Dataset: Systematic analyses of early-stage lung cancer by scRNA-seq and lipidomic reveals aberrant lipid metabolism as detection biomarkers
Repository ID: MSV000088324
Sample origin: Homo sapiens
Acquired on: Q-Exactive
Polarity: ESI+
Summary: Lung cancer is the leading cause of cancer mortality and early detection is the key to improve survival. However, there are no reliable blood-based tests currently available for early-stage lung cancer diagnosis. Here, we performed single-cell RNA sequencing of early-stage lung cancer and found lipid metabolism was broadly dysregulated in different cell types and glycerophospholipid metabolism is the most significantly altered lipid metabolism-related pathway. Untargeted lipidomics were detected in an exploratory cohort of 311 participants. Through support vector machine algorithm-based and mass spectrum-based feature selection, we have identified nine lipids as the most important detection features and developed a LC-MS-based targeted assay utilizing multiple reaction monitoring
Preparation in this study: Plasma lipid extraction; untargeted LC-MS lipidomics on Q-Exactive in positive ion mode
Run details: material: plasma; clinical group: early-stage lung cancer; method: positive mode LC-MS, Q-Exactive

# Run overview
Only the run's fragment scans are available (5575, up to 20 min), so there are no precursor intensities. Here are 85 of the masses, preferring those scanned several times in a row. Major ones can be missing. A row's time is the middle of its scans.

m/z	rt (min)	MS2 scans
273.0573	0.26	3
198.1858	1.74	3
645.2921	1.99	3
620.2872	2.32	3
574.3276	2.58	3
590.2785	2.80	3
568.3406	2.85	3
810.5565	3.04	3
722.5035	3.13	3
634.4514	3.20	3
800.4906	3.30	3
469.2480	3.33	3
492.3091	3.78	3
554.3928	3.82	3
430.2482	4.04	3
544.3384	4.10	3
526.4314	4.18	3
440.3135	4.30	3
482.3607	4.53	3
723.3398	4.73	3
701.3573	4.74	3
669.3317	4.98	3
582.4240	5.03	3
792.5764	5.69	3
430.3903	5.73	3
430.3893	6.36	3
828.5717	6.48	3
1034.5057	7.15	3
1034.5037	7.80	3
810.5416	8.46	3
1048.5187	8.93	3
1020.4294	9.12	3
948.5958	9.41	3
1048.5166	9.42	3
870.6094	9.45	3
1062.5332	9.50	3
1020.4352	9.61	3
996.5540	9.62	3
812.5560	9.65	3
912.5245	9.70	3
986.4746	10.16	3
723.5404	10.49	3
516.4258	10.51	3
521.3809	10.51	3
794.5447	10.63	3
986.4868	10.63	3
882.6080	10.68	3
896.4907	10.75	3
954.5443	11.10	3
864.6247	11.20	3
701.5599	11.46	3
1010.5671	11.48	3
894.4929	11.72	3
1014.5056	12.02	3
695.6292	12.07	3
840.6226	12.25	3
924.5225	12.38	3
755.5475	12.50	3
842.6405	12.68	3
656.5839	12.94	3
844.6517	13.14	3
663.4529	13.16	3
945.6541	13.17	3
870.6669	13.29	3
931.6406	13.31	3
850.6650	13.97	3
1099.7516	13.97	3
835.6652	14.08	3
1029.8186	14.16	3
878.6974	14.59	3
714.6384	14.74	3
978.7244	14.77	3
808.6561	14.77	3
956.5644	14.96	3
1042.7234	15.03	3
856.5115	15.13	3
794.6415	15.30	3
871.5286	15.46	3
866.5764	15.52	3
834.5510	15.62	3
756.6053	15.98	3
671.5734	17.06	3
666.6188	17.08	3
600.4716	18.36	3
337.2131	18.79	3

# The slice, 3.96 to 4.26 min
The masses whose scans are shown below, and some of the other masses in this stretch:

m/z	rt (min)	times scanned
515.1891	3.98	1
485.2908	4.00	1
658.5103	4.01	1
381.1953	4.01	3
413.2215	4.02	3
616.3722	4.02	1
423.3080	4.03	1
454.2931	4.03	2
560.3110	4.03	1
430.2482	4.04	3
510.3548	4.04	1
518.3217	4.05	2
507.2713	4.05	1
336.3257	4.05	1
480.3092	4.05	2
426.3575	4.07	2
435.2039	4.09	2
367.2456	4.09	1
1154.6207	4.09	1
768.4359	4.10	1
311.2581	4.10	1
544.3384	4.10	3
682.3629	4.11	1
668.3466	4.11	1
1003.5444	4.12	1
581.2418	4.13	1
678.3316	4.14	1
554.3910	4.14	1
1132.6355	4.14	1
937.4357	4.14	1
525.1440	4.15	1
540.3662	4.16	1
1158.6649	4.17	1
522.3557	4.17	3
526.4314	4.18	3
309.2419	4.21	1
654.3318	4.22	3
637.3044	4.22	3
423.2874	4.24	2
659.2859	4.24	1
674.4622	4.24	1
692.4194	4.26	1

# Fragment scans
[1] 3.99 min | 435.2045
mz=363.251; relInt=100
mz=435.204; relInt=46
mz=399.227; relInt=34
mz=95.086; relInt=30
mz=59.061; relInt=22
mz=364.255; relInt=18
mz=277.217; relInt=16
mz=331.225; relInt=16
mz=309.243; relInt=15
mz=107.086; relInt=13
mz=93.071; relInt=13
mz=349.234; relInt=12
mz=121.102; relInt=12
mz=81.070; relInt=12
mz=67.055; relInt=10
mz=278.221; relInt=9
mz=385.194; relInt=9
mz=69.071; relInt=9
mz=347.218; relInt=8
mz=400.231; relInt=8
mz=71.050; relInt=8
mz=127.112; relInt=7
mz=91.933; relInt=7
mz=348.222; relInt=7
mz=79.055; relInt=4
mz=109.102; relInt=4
Mass differences fit HCl to 399.227. Fragments with one fitting formula: 121.102 C9H13+, 107.086 C8H11+, 95.086 C7H11+, 93.071 C7H9+, 81.070 C6H9+, 69.071 C5H9+, 67.055 C5H7+, 59.061 C2H7N2+. No formula scored well. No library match.

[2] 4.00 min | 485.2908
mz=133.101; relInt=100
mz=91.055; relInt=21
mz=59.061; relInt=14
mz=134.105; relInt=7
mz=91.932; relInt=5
Level 3: C29H40O6 | [M+H]+ | C(CC)C1OC(c2ccc(CCC)cc2)OC2C(C(O)CO)OC(c3ccc(CCC)cc3)OC12 or isomer.
Peaks:
  91.055 C7H7+
  133.101 C10H13+

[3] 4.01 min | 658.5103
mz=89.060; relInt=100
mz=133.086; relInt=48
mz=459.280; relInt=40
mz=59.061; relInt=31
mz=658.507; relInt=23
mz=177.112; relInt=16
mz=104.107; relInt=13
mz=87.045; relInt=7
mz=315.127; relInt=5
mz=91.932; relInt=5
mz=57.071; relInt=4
Ion C33H72NO11+, likely [M+NH4]+ of C33H68O11; structure open. Class: Organooxygen compounds.
Possible structures for C33H68O11 [M+NH4]+ (probability):
  C13-Alcohol-10-ethoxylate, CCCCCCCCCCCCCOCCOCCOCCOCCOCCOCCOCCOCCOCCOCCO 23%
  CCCCCCCCCCCC(C)OCCOCCOCCOCCOCCOCCOCCOCCOCCOCCO 16%
  something else 61%
Peaks:
  57.071 C4H9+
  87.045 C4H7O2+
  89.060 C4H9O2+
  133.086 C6H13O3+
  177.112 C8H17O4+
  459.280 C20H43O11+
  658.507 C33H72NO11+ (precursor)

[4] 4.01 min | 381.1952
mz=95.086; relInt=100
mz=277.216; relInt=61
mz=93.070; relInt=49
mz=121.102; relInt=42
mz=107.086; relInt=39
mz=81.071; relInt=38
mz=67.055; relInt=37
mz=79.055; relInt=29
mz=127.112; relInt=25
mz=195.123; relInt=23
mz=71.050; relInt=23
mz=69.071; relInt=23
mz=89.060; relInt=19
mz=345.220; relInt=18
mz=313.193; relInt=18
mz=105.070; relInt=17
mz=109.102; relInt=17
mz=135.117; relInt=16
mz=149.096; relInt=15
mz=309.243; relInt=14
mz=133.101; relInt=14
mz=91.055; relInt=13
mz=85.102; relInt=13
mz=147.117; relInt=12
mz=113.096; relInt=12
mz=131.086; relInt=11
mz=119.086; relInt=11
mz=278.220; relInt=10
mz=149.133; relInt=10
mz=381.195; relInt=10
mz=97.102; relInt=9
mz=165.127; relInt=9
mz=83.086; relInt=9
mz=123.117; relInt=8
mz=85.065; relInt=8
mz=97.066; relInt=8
Mass differences fit HCl to 345.220. Fragments with one fitting formula: 149.133 C11H17+, 135.117 C10H15+, 133.101 C10H13+, 131.086 C10H11+, 123.117 C9H15+, 121.102 C9H13+, 119.086 C9H11+, 109.102 C8H13+, 107.086 C8H11+, 105.070 C8H9+, 97.102 C7H13+, 95.086 C7H11+, 93.070 C7H9+, 91.055 C7H7+, 89.060 C4H9O2+, 85.102 C6H13+, 83.086 C6H11+, 81.071 C6H9+, 79.055 C6H7+, 69.071 C5H9+, 67.055 C5H7+. Commonly read as 89.060 (polyethylene glycol unit), though other structures fit. No formula scored well. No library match.

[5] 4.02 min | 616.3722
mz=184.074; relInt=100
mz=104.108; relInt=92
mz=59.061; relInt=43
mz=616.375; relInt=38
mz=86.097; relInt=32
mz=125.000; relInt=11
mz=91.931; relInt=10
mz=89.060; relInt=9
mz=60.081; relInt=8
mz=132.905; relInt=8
Fragments with one fitting formula: 104.108 C5H14NO+, 89.060 C4H9O2+, 86.097 C5H12N+, 60.081 C3H10N+, 59.061 C2H7N2+. Commonly read as 104.108 (choline), though other structures fit. No formula scored well. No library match.

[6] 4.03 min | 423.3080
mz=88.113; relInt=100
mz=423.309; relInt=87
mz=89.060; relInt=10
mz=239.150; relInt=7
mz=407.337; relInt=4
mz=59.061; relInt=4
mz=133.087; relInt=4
Fragments with one fitting formula: 89.060 C4H9O2+, 88.113 C5H14N+. No formula scored well. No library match.

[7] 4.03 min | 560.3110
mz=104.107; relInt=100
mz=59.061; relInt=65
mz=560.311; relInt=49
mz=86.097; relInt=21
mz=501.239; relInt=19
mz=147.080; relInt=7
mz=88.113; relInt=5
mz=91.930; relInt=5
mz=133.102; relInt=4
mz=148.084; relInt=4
Probably LPC 18:1, C26H52NO7P, as [M+K]+.
Peaks:
  86.097 C5H12N+
  88.113 C5H14N+
  104.107 C5H14NO+
  133.102 C10H13+
  147.080 C10H11O+
  501.239 C23H43KO7P+ (loss of C3H9N)
  560.311 C26H52KNO7P+ (precursor)

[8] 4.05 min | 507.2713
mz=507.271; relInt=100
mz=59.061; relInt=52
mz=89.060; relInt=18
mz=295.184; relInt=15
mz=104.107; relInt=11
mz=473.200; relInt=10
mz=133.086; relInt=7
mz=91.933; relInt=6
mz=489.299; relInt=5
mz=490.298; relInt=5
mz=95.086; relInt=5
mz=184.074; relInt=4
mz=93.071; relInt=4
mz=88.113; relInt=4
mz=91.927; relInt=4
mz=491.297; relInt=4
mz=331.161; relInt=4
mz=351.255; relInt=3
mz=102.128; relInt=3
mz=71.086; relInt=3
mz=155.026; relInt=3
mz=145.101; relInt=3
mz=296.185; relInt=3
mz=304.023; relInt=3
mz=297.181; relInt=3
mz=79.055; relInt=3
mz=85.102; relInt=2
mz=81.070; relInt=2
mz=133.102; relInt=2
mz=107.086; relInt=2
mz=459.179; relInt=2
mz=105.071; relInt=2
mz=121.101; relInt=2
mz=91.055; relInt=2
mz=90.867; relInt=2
Appears at about the same time as scan 2, and together they fit one molecule, C29H40O6, as [M+H]+ there and [M+Na]+ here. So this ion is probably C29H40NaO6+.

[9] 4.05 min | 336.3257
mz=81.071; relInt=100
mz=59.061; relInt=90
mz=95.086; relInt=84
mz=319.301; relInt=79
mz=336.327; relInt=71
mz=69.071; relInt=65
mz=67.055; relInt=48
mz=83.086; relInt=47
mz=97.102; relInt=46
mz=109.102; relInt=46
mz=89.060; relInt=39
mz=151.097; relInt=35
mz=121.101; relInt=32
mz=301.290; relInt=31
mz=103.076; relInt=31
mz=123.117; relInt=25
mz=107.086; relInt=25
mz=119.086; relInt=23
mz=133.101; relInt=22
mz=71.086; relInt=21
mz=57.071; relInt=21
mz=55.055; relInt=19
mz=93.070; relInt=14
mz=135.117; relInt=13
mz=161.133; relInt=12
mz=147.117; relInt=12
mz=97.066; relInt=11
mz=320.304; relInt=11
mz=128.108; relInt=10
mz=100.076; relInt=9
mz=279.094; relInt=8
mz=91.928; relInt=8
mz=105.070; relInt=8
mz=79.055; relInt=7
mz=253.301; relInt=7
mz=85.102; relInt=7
Tentative composition C22H42NO+. This scan alone may not settle the call.
Peaks:
  55.055 C4H7+
  57.071 C4H9+
  67.055 C5H7+
  69.071 C5H9+
  71.086 C5H11+
  79.055 C6H7+
  81.071 C6H9+
  83.086 C6H11+
  85.102 C6H13+
  93.070 C7H9+
  95.086 C7H11+
  97.066 C6H9O+
  97.102 C7H13+
  100.076 C5H10NO+
  105.070 C8H9+
  107.086 C8H11+
  109.102 C8H13+
  119.086 C9H11+
  121.101 C9H13+
  123.117 C9H15+
  128.108 C7H14NO+
  133.101 C10H13+
  135.117 C10H15+
  147.117 C11H15+
  161.133 C12H17+
  301.290 C22H37+ (loss of H2O + NH3)
  319.301 C22H39O+ (loss of NH3)
  336.327 C22H42NO+ (precursor)

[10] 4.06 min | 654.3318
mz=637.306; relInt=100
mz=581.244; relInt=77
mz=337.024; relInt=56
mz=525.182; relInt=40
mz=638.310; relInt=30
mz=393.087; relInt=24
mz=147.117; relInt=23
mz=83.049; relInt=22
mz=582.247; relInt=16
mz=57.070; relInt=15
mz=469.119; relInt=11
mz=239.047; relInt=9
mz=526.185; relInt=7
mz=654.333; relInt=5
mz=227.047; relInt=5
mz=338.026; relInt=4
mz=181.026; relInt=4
Tentative composition C33H54NO8P2+.
Possible structures for C33H50O8P2 [M+NH4]+ (probability):
  CC(C)(C)c1ccc(OP2(=O)OCC3(CO2)COP(=O)(Oc2ccc(C(C)(C)C)cc2C(C)(C)C)OC3)c(C(C)(C)C)c1 51%
  something else 49%
Peaks:
  57.070 C4H9+
  83.049 C5H7O+
  147.117 C11H15+
  181.026 C5H10O5P+
  227.047 C10H12O4P+
  393.087 C15H23O8P2+
  469.119 C21H27O8P2+
  525.182 C25H35O8P2+
  581.244 C29H43O8P2+ (loss of C4H11N)
  637.306 C33H51O8P2+ (loss of NH3)
  654.333 C33H54NO8P2+ (precursor)

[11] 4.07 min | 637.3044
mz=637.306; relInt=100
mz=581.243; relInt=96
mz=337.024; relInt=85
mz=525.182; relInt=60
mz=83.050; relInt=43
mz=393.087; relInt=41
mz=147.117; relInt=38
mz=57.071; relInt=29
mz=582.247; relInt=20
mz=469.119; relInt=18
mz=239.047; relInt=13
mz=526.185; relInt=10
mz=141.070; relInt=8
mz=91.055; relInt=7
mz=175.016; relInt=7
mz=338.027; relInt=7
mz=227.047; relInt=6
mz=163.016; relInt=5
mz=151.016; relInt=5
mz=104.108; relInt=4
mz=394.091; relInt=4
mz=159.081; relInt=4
Tentative composition C33H51O8P2+.
Peaks:
  57.071 C4H9+
  83.050 C5H7O+
  91.055 C7H7+
  141.070 C11H9+
  147.117 C11H15+
  151.016 C4H8O4P+
  159.081 C11H11O+
  163.016 C5H8O4P+
  175.016 C6H8O4P+
  227.047 C10H12O4P+
  393.087 C15H23O8P2+
  469.119 C21H27O8P2+
  525.182 C25H35O8P2+
  581.243 C29H43O8P2+ (loss of C4H8)
  637.306 C33H51O8P2+ (precursor)

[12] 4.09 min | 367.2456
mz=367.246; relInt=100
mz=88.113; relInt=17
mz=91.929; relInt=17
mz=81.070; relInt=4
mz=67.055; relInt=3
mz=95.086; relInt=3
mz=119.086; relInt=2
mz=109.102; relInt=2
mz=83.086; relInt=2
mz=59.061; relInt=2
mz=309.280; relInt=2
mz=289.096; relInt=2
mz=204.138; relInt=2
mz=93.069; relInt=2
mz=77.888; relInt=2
Fragments with one fitting formula: 119.086 C9H11+, 109.102 C8H13+, 95.086 C7H11+, 88.113 C5H14N+, 83.086 C6H11+, 81.070 C6H9+, 67.055 C5H7+, 59.061 C2H7N2+. No formula scored well. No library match.

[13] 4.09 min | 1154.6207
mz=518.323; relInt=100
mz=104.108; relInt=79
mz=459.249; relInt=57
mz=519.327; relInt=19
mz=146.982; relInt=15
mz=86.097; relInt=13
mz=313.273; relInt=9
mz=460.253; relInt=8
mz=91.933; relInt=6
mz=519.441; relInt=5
Fragments with one fitting formula: 104.108 C5H14NO+, 86.097 C5H12N+. Commonly read as 104.108 (choline), though other structures fit. No formula scored well. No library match.

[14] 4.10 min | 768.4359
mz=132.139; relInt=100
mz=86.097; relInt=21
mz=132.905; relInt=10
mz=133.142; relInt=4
Fragments with one fitting formula: 132.139 C7H18NO+, 86.097 C5H12N+. Commonly read as 86.097 (leucine or isoleucine immonium), though other structures fit. No formula scored well. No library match.

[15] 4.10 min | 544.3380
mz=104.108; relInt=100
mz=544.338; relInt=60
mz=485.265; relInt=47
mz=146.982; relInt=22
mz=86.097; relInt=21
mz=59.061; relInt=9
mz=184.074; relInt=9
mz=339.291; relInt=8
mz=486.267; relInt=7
Elutes with scan 7, and together they fit one molecule, C26H52NO7P, as [M+K]+ there and [M+Na]+ here. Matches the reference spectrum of LPC 18:1: C26H52NO7P, ion [M+Na]+.
Peaks:
  86.097 C5H12N+
  104.108 C5H14NO+
  146.982 C2H5NaO4P+
  485.265 C23H43NaO7P+ (loss of C3H9N)
  544.338 C26H52NNaO7P+ (precursor)

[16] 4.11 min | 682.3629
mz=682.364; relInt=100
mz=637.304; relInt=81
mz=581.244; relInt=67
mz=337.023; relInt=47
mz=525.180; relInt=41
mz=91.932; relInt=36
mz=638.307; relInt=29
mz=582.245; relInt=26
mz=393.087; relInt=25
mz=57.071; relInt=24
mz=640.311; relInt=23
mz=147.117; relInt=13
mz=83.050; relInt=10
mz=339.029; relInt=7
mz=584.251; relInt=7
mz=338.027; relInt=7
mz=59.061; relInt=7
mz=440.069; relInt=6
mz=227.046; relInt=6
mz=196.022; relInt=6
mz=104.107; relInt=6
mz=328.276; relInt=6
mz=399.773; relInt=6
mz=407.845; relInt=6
Mass differences fit C2H7N to 637.304. Fragments with one fitting formula: 147.117 C11H15+, 104.107 C5H14NO+, 59.061 C2H7N2+, 57.071 C4H9+. No formula scored well. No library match.

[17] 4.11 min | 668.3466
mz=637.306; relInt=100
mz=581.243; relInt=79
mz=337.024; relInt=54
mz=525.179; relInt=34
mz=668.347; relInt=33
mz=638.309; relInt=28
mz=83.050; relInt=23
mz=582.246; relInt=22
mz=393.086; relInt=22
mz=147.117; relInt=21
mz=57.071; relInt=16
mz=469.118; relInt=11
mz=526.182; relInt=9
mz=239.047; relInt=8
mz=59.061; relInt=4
Mass differences fit CH5N to 637.306. Fragments with one fitting formula: 57.071 C4H9+. No formula scored well. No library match.

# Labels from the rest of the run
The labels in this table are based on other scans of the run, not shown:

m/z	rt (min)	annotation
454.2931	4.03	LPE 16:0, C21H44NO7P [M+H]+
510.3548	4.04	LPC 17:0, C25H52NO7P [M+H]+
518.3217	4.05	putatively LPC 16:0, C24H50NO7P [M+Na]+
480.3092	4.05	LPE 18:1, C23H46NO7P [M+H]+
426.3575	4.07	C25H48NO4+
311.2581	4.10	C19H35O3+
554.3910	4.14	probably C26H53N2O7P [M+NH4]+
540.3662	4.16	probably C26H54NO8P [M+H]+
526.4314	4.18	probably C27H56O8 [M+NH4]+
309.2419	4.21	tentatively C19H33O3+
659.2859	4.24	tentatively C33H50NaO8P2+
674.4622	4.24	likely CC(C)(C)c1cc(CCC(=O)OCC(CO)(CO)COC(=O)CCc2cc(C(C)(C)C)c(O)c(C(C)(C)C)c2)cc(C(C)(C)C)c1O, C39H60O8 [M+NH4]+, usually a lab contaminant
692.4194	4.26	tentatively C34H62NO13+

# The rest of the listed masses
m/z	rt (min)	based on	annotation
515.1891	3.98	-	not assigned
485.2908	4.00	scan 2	tentatively CCCc1ccc(C2OC(C(O)CO)C3OC(c4ccc(CCC)cc4)OC(CCC)C3O2)cc1 or an isomer, C29H40O6 [M+H]+
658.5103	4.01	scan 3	probably C33H68O11 [M+NH4]+
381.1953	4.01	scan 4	not assigned
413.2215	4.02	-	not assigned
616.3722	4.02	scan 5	not assigned
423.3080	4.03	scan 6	not assigned
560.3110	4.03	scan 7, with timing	probably [M+K]+ of the molecule that gives 544.3384 (putatively LPC 18:1)
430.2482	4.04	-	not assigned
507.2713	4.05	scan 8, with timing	probably [M+Na]+ of the molecule that gives 485.2908 (C29H40O6)
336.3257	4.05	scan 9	tentatively C22H42NO+
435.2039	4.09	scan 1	not assigned
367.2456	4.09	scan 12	not assigned
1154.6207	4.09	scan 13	not assigned
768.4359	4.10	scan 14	not assigned
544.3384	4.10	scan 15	putatively LPC 18:1, C26H52NO7P [M+Na]+
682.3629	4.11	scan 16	not assigned
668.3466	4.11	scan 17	not assigned
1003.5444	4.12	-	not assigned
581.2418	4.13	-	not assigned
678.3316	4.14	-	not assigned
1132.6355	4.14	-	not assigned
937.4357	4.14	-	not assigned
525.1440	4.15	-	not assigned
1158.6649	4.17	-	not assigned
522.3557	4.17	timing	probably [M+H]+ of the molecule that gives 544.3384 (putatively LPC 18:1)
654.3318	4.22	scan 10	tentatively C33H54NO8P2+
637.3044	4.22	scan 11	tentatively C33H51O8P2+
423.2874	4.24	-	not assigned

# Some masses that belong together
- At 4.00 min, 2 masses probably come from one molecule, tentatively CCCc1ccc(C2OC(C(O)CO)C3OC(c4ccc(CCC)cc4)OC(CCC)C3O2)cc1 or an isomer (C29H40O6): 485.2908 [M+H]+ and 507.2713 [M+Na]+.
- At 4.10 min, 3 masses probably come from one molecule, putatively LPC 18:1 (C26H52NO7P): 544.3384 [M+Na]+, 522.3557 [M+H]+ and 560.3110 [M+K]+.